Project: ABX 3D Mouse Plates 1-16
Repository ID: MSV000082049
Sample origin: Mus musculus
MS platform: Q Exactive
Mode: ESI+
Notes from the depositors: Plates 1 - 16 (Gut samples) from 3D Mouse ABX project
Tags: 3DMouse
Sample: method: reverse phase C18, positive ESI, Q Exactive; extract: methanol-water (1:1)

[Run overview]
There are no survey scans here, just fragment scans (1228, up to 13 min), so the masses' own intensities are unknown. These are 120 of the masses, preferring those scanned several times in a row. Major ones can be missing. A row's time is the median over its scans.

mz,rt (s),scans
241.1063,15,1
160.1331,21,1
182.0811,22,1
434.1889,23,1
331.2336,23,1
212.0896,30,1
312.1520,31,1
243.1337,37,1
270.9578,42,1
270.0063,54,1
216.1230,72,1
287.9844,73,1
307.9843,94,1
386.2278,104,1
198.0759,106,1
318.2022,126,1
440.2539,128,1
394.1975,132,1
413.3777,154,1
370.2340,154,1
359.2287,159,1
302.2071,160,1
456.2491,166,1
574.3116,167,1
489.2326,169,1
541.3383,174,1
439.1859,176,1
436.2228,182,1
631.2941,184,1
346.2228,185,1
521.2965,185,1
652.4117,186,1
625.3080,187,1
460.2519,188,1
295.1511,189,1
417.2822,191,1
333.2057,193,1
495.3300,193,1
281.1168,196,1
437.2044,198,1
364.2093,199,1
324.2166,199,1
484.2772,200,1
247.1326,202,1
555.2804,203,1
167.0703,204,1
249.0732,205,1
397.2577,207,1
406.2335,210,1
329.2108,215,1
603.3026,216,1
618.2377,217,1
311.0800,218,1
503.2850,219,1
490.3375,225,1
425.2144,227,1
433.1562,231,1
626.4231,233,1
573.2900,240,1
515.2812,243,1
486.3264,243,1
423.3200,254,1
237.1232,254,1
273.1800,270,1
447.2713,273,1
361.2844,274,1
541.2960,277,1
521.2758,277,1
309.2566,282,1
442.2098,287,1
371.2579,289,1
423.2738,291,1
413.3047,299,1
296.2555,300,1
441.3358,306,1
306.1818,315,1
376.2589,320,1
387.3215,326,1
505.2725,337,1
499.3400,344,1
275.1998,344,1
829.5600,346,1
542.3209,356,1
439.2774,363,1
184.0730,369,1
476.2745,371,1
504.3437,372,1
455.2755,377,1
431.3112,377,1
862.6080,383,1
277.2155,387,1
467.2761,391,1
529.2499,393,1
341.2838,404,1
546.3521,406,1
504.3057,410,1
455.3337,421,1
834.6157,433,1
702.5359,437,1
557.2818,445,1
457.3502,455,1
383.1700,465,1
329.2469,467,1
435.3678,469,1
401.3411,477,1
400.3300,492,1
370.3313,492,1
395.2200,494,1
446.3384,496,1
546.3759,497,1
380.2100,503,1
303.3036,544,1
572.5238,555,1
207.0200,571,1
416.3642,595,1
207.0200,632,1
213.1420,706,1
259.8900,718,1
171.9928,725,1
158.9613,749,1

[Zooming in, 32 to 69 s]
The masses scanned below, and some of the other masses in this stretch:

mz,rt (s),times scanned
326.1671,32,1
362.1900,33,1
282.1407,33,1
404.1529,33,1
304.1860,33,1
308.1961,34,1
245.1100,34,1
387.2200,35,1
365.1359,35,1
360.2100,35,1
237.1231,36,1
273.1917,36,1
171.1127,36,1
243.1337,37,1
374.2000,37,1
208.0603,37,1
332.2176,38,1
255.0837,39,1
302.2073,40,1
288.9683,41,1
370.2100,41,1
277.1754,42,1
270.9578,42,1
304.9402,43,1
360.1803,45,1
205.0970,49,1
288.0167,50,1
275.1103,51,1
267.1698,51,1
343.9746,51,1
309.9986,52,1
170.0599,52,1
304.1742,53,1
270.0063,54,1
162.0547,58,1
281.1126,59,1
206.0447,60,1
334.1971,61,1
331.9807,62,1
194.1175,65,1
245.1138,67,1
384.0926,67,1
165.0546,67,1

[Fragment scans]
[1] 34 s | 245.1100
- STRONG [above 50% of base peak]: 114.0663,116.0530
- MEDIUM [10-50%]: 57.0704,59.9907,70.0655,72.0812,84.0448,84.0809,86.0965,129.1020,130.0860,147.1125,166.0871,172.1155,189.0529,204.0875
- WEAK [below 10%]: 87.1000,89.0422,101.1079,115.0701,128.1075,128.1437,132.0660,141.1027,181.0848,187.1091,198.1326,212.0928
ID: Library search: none. No formula scored well. Fragments with one fitting formula: 147.1125 C6H15N2O2+, 86.0965 C5H12N+, 84.0809 C5H10N+, 72.0812 C4H10N+, 70.0655 C4H8N+, 57.0704 C4H9+.

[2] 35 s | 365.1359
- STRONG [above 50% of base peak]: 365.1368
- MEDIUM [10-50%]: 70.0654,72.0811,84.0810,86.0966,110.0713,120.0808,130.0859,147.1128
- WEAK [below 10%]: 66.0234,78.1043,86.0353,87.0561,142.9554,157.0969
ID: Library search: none. No formula scored well. Fragments with one fitting formula: 147.1128 C6H15N2O2+, 120.0808 C8H10N+, 110.0713 C5H8N3+, 87.0561 C3H7N2O+, 86.0966 C5H12N+, 84.0810 C5H10N+, 72.0811 C4H10N+, 70.0654 C4H8N+.

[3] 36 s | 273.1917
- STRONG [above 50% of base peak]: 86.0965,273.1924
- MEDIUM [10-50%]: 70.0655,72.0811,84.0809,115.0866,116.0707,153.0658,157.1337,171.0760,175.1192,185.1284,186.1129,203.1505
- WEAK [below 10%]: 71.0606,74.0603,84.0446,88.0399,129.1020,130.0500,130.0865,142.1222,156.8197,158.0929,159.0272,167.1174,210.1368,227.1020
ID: Ion C12H25N4O3+, likely [M+H]+ of C12H24N4O3; structure open. Class: Carboxylic acids and derivatives.
Structure candidates for C12H24N4O3 [M+H]+, most likely first:
  0.06 CCCC(=O)NC(CCCNC(=N)N(C)C)C(=O)O (in silico)
  0.05 CCCC(=O)NC(CCCNC(=NC)NC)C(=O)O
  0.89 other
Peaks:
  m/z 273.1924 C12H25N4O3+ (precursor)
  m/z 203.1505 C8H19N4O2+ (loss of C4H6O)
  m/z 186.1129 C9H16NO3+ (loss of C3H9N3)
  m/z 185.1284 C9H17N2O2+ (loss of C3H8N2O)
  m/z 175.1192 C6H15N4O2+ (loss of C6H10O)
  m/z 171.0760 C7H11N2O3+ (loss of C5H14N2)
  m/z 167.1174 C9H15N2O+ (loss of C3H10N2O2)
  m/z 158.0929 C6H12N3O2+ (loss of C6H13NO)
  m/z 157.1337 C8H17N2O+ (loss of C4H8N2O2)
  m/z 142.1222 C8H16NO+ (loss of C4H9N3O2)
  m/z 130.0865 C6H12NO2+ (loss of C6H13N3O)
  m/z 130.0500 C5H8NO3+ (loss of C7H17N3)
  m/z 129.1020 C6H13N2O+ (loss of C6H12N2O2)
  m/z 116.0707 C5H10NO2+ (loss of C7H15N3O)
  m/z 115.0866 C5H11N2O+ (loss of C7H14N2O2)
  m/z 88.0399 C3H6NO2+ (loss of C9H19N3O)
  m/z 86.0965 C5H12N+ (loss of C7H13N3O3)
  m/z 84.0809 C5H10N+ (loss of C7H15N3O3)
  m/z 84.0446 C4H6NO+ (loss of C8H19N3O2)
  m/z 74.0603 C3H8NO+ (loss of C9H17N3O2)
  m/z 72.0811 C4H10N+
  m/z 71.0606 C3H7N2+
  m/z 70.0655 C4H8N+

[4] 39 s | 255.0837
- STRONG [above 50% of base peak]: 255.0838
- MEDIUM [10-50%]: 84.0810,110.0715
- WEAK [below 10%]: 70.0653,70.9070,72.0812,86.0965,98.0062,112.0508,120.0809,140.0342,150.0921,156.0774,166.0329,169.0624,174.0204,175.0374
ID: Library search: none. No formula scored well. Fragments with one fitting formula: 120.0809 C8H10N+, 84.0810 C5H10N+, 70.0653 C4H8N+.

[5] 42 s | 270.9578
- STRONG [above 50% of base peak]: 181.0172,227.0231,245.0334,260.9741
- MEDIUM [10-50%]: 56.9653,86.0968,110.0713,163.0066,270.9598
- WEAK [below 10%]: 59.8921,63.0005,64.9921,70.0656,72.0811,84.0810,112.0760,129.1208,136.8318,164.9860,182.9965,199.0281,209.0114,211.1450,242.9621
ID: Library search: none. No formula scored well. Fragments with one fitting formula: 70.0656 C4H8N+.

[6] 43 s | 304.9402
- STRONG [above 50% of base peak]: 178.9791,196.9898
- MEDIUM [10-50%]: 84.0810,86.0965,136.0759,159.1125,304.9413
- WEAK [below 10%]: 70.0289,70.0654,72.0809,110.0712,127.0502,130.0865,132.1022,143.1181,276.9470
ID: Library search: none. No formula scored well. Fragments with one fitting formula: 86.0965 C5H12N+, 84.0810 C5H10N+, 72.0809 C4H10N+, 70.0654 C4H8N+, 70.0289 C3H4NO+.

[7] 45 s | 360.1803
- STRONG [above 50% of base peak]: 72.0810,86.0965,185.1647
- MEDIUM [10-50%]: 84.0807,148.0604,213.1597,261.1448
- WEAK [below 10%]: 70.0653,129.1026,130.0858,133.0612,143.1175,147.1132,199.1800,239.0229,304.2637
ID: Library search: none. No formula scored well. Fragments with one fitting formula: 147.1132 C6H15N2O2+, 86.0965 C5H12N+, 84.0807 C5H10N+, 72.0810 C4H10N+, 70.0653 C4H8N+.

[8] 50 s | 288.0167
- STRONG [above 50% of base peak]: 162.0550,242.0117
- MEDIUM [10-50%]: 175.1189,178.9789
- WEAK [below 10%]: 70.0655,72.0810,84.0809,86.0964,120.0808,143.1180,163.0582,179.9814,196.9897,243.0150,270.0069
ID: Ion C10H10NO7S+, likely [M+H]+ of C10H9NO7S; structure open.
Structure candidates for C10H9NO7S [M+H]+, most likely first:
  0.11 O=C(O)CC1C(=O)Nc2ccc(OS(=O)(=O)O)cc21 (in silico)
  0.89 other
Peaks:
  m/z 270.0069 C10H8NO6S+ (loss of H2O)
  m/z 242.0117 C9H8NO5S+ (loss of CH2O2)
  m/z 196.9897 C8H5O4S+ (loss of C2H5NO3)
  m/z 162.0550 C9H8NO2+ (loss of CH2O5S)

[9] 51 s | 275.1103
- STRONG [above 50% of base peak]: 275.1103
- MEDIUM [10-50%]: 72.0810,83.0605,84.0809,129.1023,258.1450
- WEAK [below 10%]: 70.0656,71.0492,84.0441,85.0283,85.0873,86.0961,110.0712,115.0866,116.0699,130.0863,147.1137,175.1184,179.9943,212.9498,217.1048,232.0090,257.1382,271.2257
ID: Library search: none. No formula scored well. Fragments with one fitting formula: 130.0863 C6H12NO2+, 129.1023 C6H13N2O+, 116.0699 C5H10NO2+, 115.0866 C5H11N2O+, 110.0712 C5H8N3+, 86.0961 C5H12N+, 85.0283 C4H5O2+, 84.0809 C5H10N+, 84.0441 C4H6NO+, 83.0605 C4H7N2+, 72.0810 C4H10N+, 71.0492 C4H7O+, 70.0656 C4H8N+.

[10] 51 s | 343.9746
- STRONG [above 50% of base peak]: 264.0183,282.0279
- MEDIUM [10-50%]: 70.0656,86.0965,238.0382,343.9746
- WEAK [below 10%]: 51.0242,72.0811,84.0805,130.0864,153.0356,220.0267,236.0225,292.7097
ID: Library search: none. No formula scored well. Mass differences fit SO3 to 264.0183. Fragments with one fitting formula: 130.0864 C6H12NO2+, 86.0965 C5H12N+, 84.0805 C5H10N+, 72.0811 C4H10N+, 70.0656 C4H8N+.

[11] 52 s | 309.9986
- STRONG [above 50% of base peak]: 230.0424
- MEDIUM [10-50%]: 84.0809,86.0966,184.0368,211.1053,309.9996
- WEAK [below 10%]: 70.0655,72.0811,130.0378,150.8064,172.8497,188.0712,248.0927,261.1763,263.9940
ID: Comes out with scan 8, and together they fit one molecule, C10H9NO7S, as [M+H]+ there and [M+Na]+ here. That would make the ion C10H9NNaO7S+.
Peaks:
  m/z 309.9996 C10H9NNaO7S+ (precursor)
  m/z 263.9940 C9H7NNaO5S+ (loss of CH2O2)
  m/z 230.0424 C10H9NNaO4+ (loss of SO3)
  m/z 184.0368 C9H7NNaO2+ (loss of CH2O5S)

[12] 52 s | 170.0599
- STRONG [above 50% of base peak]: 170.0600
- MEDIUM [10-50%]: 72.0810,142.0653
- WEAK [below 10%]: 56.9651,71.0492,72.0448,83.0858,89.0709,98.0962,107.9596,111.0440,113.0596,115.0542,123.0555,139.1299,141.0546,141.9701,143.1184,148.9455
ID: Ion C11H8NO+, likely [M+H]+ of C11H7NO; structure open.

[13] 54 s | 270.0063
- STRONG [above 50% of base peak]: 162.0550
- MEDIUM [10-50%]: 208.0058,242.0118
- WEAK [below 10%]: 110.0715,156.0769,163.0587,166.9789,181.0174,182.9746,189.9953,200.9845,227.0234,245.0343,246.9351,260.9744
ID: Elutes with scan 8, and together they fit one molecule, C10H9NO7S, as [M+H]+ there and [M+H-H2O]+ here. That would make the ion C10H8NO6S+.
Structure candidates for C10H7NO6S [M+H]+, most likely first:
  0.13 O=C(O)c1ccc2cccc(OS(=O)(=O)O)c2n1 (in silico)
  0.07 O=C(O)c1cc(OS(=O)(=O)O)c2ccccc2n1 (in silico)
  0.80 other
Peaks:
  m/z 242.0118 C9H8NO5S+ (loss of CO)
  m/z 208.0058 C9H6NO3S+ (loss of CH2O3)
  m/z 162.0550 C9H8NO2+ (loss of CO4S)

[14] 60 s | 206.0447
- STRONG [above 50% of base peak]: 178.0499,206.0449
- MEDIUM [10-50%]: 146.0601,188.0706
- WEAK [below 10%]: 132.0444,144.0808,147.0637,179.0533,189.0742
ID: Likely xanthurenic acid, O=C(O)c1cc(O)c2cccc(O)c2n1 (C10H7NO4, [M+H]+). Class: Quinolines and derivatives.
Structure candidates for C10H7NO4 [M+H]+, most likely first:
  0.75 xanthurenic acid, O=C(O)c1cc(O)c2cccc(O)c2n1
  0.25 other
Peaks:
  m/z 206.0449 C10H8NO4+ (precursor)
  m/z 178.0499 C9H8NO3+ (loss of CO)
  m/z 132.0444 C8H6NO+ (loss of C2H2O3)

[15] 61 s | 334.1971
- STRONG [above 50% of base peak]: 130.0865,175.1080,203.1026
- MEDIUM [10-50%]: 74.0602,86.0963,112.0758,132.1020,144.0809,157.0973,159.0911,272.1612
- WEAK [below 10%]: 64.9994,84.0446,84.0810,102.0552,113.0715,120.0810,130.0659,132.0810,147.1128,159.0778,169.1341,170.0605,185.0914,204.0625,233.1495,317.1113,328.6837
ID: Tentatively Thr-Thr-Leu, CC(C)CC(NC(=O)C(NC(=O)C(N)C(C)O)C(C)O)C(=O)O or a related isomer (C14H27N3O6, [M+H]+).
Structure candidates for C14H27N3O6 [M+H]+, most likely first:
  0.15 Thr-Thr-Leu, CC(C)CC(NC(=O)C(NC(=O)C(N)C(C)O)C(C)O)C(=O)O
  0.11 Thr-Thr-Ile, CCC(C)C(NC(=O)C(NC(=O)C(N)C(C)O)C(C)O)C(=O)O
  0.74 other
Peaks:
  m/z 272.1612 C12H22N3O4+ (loss of C2H6O2)
  m/z 233.1495 C10H21N2O4+ (loss of C4H7NO2)
  m/z 204.0625 C6H10N3O5+ (loss of C8H18O)
  m/z 203.1026 C8H15N2O4+ (loss of C6H13NO2)
  m/z 185.0914 C8H13N2O3+ (loss of C6H15NO3)
  m/z 175.1080 C7H15N2O3+ (loss of C7H13NO3)
  m/z 170.0605 C11H8NO+
  m/z 169.1341 C9H17N2O+ (loss of C5H11NO5)
  m/z 159.0911 C10H11N2+
  m/z 157.0973 C7H13N2O2+ (loss of C7H15NO4)
  m/z 147.1128 C6H15N2O2+ (loss of C8H13NO4)
  m/z 144.0809 C10H10N+
  m/z 132.1020 C6H14NO2+
  m/z 132.0810 C9H10N+
  m/z 130.0865 C6H12NO2+
  m/z 130.0659 C9H8N+
  m/z 120.0810 C8H10N+
  m/z 113.0715 C5H9N2O+
  m/z 112.0758 C6H10NO+
  m/z 102.0552 C4H8NO2+
  m/z 86.0963 C5H12N+
  m/z 84.0810 C5H10N+
  m/z 84.0446 C4H6NO+
  m/z 74.0602 C3H8NO+

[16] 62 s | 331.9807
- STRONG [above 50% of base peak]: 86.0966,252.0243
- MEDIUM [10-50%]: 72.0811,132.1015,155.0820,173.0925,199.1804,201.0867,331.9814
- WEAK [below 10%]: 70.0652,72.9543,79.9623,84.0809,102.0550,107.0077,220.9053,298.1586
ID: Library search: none. No formula scored well. Mass differences fit SO3 to 252.0243. Fragments with one fitting formula: 102.0550 C4H8NO2+, 86.0966 C5H12N+, 84.0809 C5H10N+, 72.0811 C4H10N+, 70.0652 C4H8N+.

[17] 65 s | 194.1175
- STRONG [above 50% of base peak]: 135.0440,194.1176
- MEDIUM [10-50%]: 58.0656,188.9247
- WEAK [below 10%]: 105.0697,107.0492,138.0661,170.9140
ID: Tentatively (4-carboxyphenyl)methyl-trimethylazanium, C[N+](C)(C)Cc1ccc(C(=O)O)cc1 or a related isomer (C11H16NO2, [M]+).
Structure candidates for C11H16NO2 [M]+, most likely first:
  0.42 (4-carboxyphenyl)methyl-trimethylazanium, C[N+](C)(C)Cc1ccc(C(=O)O)cc1
  0.03 (3-carboxyphenyl)methyl-trimethylazanium, C[N+](C)(C)Cc1cccc(C(=O)O)c1
  0.55 other
Peaks:
  m/z 194.1176 C11H16NO2+ (precursor)
  m/z 135.0440 C8H7O2+ (loss of C3H9N)
  m/z 58.0656 C3H8N+ (loss of C8H8O2)

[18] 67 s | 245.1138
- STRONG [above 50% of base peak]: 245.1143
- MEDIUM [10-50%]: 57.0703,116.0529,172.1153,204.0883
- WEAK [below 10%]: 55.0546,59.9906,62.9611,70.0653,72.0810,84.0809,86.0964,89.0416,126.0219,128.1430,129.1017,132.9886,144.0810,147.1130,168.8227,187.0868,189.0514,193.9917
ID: Best ion formula, uncertain: C11H21N2S2+.
Peaks:
  m/z 245.1143 C11H21N2S2+ (precursor)
  m/z 204.0883 C9H18NS2+ (loss of C2H3N)
  m/z 189.0514 C7H13N2S2+ (loss of C4H8)
  m/z 172.1153 C9H18NS+ (loss of C2H3NS)
  m/z 132.9886 C3H5N2S2+ (loss of C8H16)
  m/z 128.1430 C8H18N+ (loss of C3H3NS2)
  m/z 116.0529 C5H10NS+ (loss of C6H11NS)
  m/z 89.0416 C4H9S+ (loss of C7H12N2S)
  m/z 86.0964 C5H12N+ (loss of C6H9NS2)
  m/z 84.0809 C5H10N+ (loss of C6H11NS2)
  m/z 72.0810 C4H10N+ (loss of C7H11NS2)
  m/z 70.0653 C4H8N+ (loss of C7H13NS2)
  m/z 59.9906 CH2NS+ (loss of C10H19NS)
  m/z 57.0703 C4H9+ (loss of C7H12N2S2)
  m/z 55.0546 C4H7+ (loss of C7H14N2S2)

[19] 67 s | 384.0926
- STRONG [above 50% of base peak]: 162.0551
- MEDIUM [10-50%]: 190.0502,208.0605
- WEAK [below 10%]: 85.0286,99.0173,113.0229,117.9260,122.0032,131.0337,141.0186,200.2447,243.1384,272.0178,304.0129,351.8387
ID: Ion C16H18NO10+, likely [M+H]+ of C16H17NO10; structure open.
Peaks:
  m/z 208.0605 C10H10NO4+ (loss of C6H8O6)
  m/z 190.0502 C10H8NO3+ (loss of C6H10O7)
  m/z 162.0551 C9H8NO2+
  m/z 141.0186 C6H5O4+
  m/z 85.0286 C4H5O2+

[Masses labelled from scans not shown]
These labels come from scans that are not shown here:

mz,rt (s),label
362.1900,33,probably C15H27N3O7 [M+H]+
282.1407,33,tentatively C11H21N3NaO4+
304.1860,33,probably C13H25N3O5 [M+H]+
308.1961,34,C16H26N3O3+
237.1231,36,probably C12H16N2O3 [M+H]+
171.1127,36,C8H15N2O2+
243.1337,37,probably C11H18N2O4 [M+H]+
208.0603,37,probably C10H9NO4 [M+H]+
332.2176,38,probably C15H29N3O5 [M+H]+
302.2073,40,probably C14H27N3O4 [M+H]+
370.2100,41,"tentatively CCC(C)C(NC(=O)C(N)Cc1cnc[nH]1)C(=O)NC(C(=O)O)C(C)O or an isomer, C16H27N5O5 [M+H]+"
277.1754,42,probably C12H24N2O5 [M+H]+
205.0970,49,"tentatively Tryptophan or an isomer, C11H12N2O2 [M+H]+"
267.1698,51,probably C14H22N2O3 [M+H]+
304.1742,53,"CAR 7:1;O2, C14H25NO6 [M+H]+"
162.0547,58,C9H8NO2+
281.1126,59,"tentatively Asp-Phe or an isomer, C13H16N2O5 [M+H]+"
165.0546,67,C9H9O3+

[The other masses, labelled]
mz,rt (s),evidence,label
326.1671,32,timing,probably [M+Na]+ of the molecule that gives 304.1860 (C13H25N3O5)
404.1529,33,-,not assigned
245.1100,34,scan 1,not assigned
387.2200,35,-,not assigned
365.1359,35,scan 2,not assigned
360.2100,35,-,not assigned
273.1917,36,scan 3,probably C12H24N4O3 [M+H]+
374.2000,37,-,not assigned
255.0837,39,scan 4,not assigned
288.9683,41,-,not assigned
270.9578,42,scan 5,not assigned
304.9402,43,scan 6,not assigned
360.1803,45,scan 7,not assigned
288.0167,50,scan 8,probably C10H9NO7S [M+H]+
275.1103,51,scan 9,not assigned
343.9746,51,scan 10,not assigned
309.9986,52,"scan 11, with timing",probably [M+Na]+ of the molecule that gives 288.0167 (C10H9NO7S)
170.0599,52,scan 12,probably C11H7NO [M+H]+
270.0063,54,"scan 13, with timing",probably [M+H-H2O]+ of the molecule that gives 288.0167 (C10H9NO7S)
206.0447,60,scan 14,"likely xanthurenic acid, C10H7NO4 [M+H]+"
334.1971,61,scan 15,"tentatively Thr-Thr-Leu or an isomer, C14H27N3O6 [M+H]+"
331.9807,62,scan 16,not assigned
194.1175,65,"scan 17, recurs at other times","tentatively (4-carboxyphenyl)methyl-trimethylazanium or an isomer, C11H16NO2 [M]+, usually a lab contaminant (perhaps background, or a peak's tail)"
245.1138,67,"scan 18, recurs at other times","tentatively C11H21N2S2+ (perhaps background, or a peak's tail)"
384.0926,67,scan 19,probably C16H17NO10 [M+H]+

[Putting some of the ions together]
- At 33 s, 2 masses probably come from one molecule, C13H25N3O5: 304.1860 [M+H]+ and 326.1671 [M+Na]+.
- At 50 s, 3 masses probably come from one molecule, C10H9NO7S: 288.0167 [M+H]+, 309.9986 [M+Na]+ and 270.0063 [M+H-H2O]+.